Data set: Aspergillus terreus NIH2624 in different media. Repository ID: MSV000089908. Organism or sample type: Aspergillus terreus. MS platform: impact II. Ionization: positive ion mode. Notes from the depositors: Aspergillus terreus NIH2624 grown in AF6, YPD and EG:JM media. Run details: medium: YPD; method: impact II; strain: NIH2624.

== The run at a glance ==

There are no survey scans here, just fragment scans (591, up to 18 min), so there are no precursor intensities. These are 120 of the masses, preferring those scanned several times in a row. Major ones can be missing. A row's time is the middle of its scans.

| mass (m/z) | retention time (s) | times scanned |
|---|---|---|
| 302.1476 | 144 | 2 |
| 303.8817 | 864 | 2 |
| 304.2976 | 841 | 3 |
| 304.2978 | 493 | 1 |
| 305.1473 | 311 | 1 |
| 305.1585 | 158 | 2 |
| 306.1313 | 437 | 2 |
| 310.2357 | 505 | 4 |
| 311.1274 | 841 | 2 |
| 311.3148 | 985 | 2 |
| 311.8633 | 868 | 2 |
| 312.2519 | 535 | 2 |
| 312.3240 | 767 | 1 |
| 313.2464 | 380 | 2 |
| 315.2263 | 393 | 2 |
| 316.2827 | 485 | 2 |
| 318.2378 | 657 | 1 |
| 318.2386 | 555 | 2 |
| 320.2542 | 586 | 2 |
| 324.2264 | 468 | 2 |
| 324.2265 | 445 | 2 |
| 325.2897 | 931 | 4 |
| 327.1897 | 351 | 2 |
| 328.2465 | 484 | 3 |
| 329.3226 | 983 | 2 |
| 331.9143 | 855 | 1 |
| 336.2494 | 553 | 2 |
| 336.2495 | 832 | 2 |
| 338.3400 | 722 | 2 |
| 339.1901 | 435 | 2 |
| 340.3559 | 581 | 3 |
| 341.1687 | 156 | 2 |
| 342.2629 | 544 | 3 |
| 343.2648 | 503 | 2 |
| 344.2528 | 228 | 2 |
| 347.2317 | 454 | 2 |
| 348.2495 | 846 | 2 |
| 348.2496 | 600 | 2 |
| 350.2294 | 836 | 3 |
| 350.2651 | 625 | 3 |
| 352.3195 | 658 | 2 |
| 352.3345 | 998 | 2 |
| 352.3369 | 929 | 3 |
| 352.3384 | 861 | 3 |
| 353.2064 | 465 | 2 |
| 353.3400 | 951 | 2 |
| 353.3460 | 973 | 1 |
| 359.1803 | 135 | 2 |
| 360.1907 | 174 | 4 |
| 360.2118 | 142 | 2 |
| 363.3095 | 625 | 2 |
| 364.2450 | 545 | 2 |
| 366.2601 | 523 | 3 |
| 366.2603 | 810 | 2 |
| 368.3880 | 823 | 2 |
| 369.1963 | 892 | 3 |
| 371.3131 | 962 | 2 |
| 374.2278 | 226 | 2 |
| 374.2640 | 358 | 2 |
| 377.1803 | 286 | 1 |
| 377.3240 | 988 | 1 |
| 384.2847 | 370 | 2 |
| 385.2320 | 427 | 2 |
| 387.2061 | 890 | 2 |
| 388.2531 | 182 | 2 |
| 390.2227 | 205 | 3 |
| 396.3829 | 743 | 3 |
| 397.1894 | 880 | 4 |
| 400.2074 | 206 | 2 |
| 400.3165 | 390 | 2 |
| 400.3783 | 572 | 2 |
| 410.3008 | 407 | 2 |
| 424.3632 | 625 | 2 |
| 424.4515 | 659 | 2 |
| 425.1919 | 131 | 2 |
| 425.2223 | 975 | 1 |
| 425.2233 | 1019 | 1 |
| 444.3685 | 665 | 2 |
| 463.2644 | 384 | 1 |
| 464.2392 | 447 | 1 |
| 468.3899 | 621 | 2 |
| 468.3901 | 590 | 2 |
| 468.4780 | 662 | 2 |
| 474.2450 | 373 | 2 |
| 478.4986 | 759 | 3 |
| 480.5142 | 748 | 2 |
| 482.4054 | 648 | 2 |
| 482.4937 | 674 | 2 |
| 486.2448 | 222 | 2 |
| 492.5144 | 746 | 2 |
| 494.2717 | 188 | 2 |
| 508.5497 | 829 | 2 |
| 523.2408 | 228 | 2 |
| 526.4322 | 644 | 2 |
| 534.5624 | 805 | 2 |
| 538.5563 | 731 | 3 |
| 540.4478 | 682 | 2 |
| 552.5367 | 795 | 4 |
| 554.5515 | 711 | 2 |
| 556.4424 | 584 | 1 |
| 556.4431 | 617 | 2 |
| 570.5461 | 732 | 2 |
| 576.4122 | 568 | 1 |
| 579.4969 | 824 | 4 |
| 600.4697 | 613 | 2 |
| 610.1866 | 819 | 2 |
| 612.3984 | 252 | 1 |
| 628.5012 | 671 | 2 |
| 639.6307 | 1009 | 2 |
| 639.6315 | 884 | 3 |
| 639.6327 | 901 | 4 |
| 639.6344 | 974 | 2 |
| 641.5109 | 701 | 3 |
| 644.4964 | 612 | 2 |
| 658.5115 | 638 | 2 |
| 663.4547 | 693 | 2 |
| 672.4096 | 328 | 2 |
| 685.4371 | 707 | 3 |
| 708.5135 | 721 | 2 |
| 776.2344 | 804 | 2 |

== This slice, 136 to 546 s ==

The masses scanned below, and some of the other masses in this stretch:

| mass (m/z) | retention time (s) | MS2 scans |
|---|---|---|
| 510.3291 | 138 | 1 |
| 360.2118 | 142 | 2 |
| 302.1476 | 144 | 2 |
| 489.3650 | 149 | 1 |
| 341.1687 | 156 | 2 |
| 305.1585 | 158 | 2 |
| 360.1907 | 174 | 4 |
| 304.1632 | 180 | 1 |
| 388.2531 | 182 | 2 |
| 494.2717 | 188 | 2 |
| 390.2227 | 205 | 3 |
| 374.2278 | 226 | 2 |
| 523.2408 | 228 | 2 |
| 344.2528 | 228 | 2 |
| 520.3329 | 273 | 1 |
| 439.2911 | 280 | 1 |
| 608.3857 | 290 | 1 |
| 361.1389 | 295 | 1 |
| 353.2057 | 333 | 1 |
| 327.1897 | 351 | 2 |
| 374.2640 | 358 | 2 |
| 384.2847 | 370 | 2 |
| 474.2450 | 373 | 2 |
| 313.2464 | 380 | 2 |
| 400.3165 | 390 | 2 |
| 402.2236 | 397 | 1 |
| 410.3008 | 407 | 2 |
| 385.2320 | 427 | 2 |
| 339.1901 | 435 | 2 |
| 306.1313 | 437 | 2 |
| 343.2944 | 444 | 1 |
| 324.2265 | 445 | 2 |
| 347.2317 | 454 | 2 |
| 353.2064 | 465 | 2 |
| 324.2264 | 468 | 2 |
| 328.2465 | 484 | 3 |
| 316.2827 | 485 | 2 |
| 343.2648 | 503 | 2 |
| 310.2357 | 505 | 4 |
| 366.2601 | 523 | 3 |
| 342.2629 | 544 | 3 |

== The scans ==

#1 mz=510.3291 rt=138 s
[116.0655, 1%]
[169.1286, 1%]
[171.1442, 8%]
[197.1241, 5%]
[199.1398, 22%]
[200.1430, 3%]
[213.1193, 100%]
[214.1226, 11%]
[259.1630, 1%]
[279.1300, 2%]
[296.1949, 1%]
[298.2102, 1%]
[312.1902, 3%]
[M+H]+ of C25H43N5O6; probably CC(C)C(N)C(=O)NC(C(=O)NC(C(=O)N1CCCC1C(=O)N1CCCC1C(=O)O)C(C)C)C(C)C or a near isomer. Estimated probability 0.78. Likely class: Polypeptides.
Assigned peaks:
197.1241 C5H17N4O4+
213.1193 C5H17N4O5+

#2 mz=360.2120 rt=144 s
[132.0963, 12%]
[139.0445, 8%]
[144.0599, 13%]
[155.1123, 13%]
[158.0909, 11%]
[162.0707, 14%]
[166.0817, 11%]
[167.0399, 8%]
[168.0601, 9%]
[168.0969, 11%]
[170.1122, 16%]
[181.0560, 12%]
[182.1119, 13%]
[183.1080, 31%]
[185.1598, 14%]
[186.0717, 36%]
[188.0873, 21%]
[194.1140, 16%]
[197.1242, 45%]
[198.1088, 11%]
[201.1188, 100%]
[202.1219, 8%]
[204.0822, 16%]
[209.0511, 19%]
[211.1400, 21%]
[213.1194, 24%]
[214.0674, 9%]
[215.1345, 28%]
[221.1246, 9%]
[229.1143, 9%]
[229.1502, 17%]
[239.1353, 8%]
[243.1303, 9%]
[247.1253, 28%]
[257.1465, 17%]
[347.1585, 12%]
Best ion formula, uncertain: C16H30N3O6+. This spectrum alone may not be enough to confirm it.

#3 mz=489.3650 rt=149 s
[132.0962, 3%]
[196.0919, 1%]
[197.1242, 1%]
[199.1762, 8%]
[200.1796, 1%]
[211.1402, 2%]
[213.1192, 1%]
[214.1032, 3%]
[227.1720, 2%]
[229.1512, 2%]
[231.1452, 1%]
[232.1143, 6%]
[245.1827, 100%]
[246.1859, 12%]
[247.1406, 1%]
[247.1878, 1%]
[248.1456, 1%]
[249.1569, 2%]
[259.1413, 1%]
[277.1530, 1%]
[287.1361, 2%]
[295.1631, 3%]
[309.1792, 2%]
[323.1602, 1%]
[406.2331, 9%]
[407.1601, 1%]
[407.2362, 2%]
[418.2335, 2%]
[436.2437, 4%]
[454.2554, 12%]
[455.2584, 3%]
Best ion formula, uncertain: C24H49N4O6+. Some main peaks are unassigned, so the spectrum may be mixed.

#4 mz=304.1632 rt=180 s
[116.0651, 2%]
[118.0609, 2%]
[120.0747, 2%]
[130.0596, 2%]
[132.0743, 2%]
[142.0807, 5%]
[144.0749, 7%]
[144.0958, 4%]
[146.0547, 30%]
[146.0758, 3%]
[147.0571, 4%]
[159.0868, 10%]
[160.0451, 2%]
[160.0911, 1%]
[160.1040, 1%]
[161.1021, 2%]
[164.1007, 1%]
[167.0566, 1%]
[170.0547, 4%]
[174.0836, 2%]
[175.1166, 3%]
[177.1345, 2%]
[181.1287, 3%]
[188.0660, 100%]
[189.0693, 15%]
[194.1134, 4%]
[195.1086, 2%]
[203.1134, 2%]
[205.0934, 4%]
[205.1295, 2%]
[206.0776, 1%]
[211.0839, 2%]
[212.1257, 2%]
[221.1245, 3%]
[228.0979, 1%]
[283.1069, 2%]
Best ion formula, uncertain: C16H22N3O3+. Some main peaks are unassigned, so the spectrum may be mixed.

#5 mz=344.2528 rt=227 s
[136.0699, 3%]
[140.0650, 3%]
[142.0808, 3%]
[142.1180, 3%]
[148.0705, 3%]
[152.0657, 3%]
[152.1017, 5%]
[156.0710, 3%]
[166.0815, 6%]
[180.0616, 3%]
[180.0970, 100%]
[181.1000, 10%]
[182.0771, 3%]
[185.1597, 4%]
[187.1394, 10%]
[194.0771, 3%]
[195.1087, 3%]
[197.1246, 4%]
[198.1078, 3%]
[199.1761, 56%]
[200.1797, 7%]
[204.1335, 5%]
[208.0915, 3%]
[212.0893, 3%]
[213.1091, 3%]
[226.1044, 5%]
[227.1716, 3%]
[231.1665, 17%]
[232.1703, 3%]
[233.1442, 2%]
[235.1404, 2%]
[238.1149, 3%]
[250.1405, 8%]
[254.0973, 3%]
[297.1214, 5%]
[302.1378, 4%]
Best ion formula, uncertain: C17H34N3O4+. Estimated probability 0.60.
Assigned peaks:
166.0815 C4H12N3O4+
180.0970 C5H14N3O4+
204.1335 C8H18N3O3+

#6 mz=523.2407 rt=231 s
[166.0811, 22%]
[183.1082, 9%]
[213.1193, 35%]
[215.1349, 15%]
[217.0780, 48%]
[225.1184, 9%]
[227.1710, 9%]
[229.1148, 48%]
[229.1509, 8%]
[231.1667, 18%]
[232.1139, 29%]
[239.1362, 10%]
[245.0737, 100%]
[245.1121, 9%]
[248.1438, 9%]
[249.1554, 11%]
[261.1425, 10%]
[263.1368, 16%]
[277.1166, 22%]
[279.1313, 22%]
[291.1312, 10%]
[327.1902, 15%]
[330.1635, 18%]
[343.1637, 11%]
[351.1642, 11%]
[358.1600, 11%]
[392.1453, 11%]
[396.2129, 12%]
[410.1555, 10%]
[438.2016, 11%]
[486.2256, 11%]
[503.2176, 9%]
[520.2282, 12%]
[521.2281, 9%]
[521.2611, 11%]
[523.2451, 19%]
Likely formula C24H34N4O9 ([M+H]+, ion C24H35N4O9+). A better scan would help confirm this. Estimated probability 0.91.
Assigned peaks:
183.1082 C4H15N4O4+
213.1193 C5H17N4O5+
225.1184 C6H17N4O5+
229.1148 C5H17N4O6+
245.0737 C4H13N4O8+
248.1438 C18H18N+
249.1554 C9H21N4O4+
351.1642 C15H27O9+
358.1600 C15H24N3O7+
392.1453 C18H22N3O7+
396.2129 C19H30N3O6+
410.1555 C18H24N3O8+
523.2451 C24H35N4O9+ precursor

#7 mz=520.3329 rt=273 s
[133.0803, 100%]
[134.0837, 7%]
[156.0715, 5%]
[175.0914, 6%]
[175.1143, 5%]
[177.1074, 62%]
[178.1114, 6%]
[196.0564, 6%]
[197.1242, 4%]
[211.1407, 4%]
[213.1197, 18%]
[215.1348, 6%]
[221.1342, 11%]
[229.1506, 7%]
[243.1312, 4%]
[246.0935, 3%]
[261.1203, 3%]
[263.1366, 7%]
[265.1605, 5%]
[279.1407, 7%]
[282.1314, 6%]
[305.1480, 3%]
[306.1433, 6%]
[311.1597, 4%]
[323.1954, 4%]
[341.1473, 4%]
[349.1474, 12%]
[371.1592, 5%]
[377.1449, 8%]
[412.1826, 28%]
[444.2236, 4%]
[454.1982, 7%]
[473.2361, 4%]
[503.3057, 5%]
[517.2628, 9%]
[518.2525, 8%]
Ion formula C22H50NO12+; adduct and structure open. A better scan would help confirm this. Some main peaks are unassigned, so the spectrum may be mixed.

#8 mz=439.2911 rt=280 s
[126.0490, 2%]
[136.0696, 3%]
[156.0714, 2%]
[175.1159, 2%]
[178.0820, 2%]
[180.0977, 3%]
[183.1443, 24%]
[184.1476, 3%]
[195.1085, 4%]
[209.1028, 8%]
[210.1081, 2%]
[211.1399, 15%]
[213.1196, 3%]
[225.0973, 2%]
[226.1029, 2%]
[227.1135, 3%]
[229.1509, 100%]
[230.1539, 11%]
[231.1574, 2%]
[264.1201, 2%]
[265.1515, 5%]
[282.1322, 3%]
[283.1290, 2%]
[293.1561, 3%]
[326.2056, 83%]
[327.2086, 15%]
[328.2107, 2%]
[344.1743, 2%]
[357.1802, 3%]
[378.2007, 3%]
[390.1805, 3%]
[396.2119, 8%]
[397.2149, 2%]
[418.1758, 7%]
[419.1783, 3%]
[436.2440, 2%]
Likely formula C22H38N4O5 ([M+H]+, ion C22H39N4O5+). Some main peaks are unassigned, so the spectrum may be mixed.

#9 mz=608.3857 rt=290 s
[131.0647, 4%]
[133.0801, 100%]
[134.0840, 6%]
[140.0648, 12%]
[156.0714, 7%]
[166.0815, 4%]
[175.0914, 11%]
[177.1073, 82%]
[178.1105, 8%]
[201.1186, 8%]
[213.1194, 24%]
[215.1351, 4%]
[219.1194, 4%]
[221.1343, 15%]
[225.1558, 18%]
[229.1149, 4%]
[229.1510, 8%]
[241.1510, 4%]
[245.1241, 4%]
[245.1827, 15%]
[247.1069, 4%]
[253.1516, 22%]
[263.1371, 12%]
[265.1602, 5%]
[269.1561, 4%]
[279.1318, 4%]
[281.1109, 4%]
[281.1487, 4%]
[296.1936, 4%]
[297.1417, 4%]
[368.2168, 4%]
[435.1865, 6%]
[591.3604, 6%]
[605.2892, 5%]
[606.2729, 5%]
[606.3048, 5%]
Ion formula C26H58NO14+; adduct and structure open. A better scan would help confirm this. Some main peaks are unassigned, so the spectrum may be mixed.

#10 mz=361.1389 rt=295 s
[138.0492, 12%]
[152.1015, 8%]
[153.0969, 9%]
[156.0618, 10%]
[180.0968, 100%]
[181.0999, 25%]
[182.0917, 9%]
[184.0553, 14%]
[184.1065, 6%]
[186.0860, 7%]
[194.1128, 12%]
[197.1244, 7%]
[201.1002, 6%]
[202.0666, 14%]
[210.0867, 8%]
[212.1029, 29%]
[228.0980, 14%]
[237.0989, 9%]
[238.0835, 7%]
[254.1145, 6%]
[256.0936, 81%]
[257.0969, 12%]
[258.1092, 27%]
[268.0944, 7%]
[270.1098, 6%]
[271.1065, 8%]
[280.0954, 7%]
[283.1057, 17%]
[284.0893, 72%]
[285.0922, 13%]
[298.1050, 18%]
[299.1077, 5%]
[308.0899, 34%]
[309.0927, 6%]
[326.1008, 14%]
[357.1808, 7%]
Likely formula C18H20N2O6 ([M+H]+, ion C18H21N2O6+).

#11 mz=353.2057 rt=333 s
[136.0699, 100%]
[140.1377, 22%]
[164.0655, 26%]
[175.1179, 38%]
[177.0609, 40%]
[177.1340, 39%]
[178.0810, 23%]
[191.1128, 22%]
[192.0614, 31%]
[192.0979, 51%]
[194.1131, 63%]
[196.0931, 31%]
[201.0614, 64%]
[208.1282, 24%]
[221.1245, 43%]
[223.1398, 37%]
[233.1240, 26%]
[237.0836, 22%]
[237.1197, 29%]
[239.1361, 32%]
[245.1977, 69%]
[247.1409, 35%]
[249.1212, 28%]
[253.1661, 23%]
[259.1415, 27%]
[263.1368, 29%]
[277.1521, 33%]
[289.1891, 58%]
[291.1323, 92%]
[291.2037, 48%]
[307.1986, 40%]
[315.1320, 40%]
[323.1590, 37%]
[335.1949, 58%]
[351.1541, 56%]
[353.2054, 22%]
Best ion formula, uncertain: C18H29N2O5+. This spectrum alone may not be enough to confirm it.

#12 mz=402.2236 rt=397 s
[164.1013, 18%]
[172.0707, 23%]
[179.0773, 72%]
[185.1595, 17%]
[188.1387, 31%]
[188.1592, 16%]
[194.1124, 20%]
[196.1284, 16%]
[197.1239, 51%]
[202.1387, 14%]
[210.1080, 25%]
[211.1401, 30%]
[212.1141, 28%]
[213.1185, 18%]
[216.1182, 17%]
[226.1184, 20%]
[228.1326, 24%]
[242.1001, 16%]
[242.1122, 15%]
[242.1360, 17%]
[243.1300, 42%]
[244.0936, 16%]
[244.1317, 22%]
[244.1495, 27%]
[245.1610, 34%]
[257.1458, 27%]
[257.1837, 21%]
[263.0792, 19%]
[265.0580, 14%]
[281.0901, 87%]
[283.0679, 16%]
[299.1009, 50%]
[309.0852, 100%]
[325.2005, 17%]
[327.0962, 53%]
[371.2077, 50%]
Best ion formula, uncertain: C18H32N3O7+. This spectrum alone may not be enough to confirm it.

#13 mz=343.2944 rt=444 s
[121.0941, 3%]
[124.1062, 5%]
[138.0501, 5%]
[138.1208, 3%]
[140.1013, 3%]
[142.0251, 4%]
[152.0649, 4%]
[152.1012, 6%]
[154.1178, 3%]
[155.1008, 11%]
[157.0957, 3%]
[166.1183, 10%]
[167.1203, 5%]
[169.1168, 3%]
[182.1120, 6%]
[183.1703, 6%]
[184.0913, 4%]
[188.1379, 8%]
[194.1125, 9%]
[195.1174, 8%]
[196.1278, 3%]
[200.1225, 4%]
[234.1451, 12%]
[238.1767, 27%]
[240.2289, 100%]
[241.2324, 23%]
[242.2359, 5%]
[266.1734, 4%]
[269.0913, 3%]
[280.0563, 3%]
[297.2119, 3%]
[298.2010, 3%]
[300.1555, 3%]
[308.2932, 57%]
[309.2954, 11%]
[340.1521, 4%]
Best ion formula, uncertain: C19H39N2O3+. Some main peaks are unassigned, so the spectrum may be mixed.

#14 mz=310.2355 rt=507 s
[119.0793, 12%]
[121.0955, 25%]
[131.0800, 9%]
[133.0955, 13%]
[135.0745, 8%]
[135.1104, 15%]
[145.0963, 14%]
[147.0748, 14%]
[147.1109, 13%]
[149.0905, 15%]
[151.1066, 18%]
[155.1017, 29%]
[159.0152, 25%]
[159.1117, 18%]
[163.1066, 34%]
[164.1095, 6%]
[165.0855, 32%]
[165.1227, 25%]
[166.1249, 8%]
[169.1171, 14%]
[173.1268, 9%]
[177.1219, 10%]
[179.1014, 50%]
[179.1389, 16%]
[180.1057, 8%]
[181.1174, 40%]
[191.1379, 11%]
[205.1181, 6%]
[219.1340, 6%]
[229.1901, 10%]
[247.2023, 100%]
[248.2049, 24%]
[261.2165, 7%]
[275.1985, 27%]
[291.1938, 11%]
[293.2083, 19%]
Best ion formula, uncertain: C18H32NO3+. This spectrum alone may not be enough to confirm it. Some main peaks are unassigned, so the spectrum may be mixed.

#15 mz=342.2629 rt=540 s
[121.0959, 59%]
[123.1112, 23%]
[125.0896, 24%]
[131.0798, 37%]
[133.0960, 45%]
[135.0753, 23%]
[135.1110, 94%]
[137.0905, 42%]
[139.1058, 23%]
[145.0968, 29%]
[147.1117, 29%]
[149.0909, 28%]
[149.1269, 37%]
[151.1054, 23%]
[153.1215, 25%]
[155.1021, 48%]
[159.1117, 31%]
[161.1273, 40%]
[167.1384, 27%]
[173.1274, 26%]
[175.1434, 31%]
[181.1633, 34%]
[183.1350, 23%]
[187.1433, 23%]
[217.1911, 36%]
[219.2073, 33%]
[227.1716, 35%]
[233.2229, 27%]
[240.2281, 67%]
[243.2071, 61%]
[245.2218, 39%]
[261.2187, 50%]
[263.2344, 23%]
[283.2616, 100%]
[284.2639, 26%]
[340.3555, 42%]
Best ion formula, uncertain: C19H36NO4+. This spectrum alone may not be enough to confirm it. Some main peaks are unassigned, so the spectrum may be mixed.

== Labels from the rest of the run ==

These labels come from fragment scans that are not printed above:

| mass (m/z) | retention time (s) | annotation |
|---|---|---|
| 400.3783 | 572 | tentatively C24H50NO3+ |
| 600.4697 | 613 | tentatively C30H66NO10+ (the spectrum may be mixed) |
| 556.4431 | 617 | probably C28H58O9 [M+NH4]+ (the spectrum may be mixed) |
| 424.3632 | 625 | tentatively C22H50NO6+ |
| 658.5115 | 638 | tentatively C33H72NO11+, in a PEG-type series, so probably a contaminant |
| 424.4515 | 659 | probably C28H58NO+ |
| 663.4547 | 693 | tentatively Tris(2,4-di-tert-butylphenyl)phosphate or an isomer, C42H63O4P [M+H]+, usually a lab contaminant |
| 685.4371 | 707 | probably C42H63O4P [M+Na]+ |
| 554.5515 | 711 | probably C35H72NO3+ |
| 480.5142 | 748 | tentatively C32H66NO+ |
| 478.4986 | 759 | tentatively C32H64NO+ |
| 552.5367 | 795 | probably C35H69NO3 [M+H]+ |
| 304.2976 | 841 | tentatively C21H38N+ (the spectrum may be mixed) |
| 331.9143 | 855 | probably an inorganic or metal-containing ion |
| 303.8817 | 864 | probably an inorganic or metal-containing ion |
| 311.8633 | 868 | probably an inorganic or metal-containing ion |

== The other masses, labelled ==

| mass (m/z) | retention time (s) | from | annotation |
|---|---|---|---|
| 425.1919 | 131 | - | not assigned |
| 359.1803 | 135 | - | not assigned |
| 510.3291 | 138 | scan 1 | likely CC(C)C(N)C(=O)NC(C(=O)NC(C(=O)N1CCCC1C(=O)N1CCCC1C(=O)O)C(C)C)C(C)C or an isomer, C25H43N5O6 [M+H]+ |
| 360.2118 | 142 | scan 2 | tentatively C16H30N3O6+ |
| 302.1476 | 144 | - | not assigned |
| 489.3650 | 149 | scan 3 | tentatively C24H49N4O6+ (the spectrum may be mixed) |
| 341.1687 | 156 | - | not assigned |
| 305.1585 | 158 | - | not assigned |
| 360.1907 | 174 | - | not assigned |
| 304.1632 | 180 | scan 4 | tentatively C16H22N3O3+ (the spectrum may be mixed) |
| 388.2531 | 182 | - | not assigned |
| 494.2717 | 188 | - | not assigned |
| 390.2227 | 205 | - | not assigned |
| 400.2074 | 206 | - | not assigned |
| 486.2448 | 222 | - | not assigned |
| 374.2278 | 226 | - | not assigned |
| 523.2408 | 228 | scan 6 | probably C24H34N4O9 [M+H]+ |
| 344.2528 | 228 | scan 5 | tentatively C17H34N3O4+ |
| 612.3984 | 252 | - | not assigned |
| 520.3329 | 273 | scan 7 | probably C22H50NO12+ (the spectrum may be mixed) |
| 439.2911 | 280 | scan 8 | probably C22H38N4O5 [M+H]+ (the spectrum may be mixed) |
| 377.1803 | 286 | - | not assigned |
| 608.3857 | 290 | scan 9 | probably C26H58NO14+ (the spectrum may be mixed) |
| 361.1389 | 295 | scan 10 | probably C18H20N2O6 [M+H]+ |
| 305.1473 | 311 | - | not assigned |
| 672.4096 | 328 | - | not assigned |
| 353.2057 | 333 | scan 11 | tentatively C18H29N2O5+ |
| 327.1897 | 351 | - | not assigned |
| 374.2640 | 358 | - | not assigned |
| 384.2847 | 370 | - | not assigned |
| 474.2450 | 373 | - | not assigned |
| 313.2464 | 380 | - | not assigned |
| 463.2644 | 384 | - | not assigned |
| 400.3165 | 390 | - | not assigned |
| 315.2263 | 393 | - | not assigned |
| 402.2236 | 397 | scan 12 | tentatively C18H32N3O7+ |
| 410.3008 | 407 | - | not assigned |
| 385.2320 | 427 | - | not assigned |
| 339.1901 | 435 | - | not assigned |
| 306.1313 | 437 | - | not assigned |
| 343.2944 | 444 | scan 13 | tentatively C19H39N2O3+ (the spectrum may be mixed) |
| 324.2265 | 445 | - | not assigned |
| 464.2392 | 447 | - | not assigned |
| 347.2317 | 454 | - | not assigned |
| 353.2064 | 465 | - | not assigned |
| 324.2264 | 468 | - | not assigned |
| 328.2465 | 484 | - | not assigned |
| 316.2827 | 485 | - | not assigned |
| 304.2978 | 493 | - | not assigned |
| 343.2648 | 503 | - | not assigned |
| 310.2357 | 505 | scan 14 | tentatively C18H32NO3+ (the spectrum may be mixed) |
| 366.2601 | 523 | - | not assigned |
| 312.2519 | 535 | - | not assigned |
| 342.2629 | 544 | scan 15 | tentatively C19H36NO4+ (the spectrum may be mixed) |
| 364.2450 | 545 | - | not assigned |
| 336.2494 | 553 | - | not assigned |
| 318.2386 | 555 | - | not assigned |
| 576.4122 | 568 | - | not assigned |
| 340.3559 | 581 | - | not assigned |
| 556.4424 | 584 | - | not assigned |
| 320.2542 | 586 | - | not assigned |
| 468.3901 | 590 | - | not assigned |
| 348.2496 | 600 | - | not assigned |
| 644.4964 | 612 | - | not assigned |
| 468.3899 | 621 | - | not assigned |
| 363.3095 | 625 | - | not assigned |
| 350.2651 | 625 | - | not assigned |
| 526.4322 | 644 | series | probably a PEG-type polymer or detergent, one of a series with steps of C2H4O |
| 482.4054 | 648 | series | probably a PEG-type polymer or detergent, one of a series with steps of C2H4O |
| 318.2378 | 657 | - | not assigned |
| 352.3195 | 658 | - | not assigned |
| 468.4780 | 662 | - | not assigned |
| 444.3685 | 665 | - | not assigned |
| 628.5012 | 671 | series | probably a PEG-type polymer or detergent, one of a series with steps of C2H4O |
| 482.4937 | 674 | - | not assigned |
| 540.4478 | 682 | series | probably a PEG-type polymer or detergent, one of a series with steps of C2H4O |
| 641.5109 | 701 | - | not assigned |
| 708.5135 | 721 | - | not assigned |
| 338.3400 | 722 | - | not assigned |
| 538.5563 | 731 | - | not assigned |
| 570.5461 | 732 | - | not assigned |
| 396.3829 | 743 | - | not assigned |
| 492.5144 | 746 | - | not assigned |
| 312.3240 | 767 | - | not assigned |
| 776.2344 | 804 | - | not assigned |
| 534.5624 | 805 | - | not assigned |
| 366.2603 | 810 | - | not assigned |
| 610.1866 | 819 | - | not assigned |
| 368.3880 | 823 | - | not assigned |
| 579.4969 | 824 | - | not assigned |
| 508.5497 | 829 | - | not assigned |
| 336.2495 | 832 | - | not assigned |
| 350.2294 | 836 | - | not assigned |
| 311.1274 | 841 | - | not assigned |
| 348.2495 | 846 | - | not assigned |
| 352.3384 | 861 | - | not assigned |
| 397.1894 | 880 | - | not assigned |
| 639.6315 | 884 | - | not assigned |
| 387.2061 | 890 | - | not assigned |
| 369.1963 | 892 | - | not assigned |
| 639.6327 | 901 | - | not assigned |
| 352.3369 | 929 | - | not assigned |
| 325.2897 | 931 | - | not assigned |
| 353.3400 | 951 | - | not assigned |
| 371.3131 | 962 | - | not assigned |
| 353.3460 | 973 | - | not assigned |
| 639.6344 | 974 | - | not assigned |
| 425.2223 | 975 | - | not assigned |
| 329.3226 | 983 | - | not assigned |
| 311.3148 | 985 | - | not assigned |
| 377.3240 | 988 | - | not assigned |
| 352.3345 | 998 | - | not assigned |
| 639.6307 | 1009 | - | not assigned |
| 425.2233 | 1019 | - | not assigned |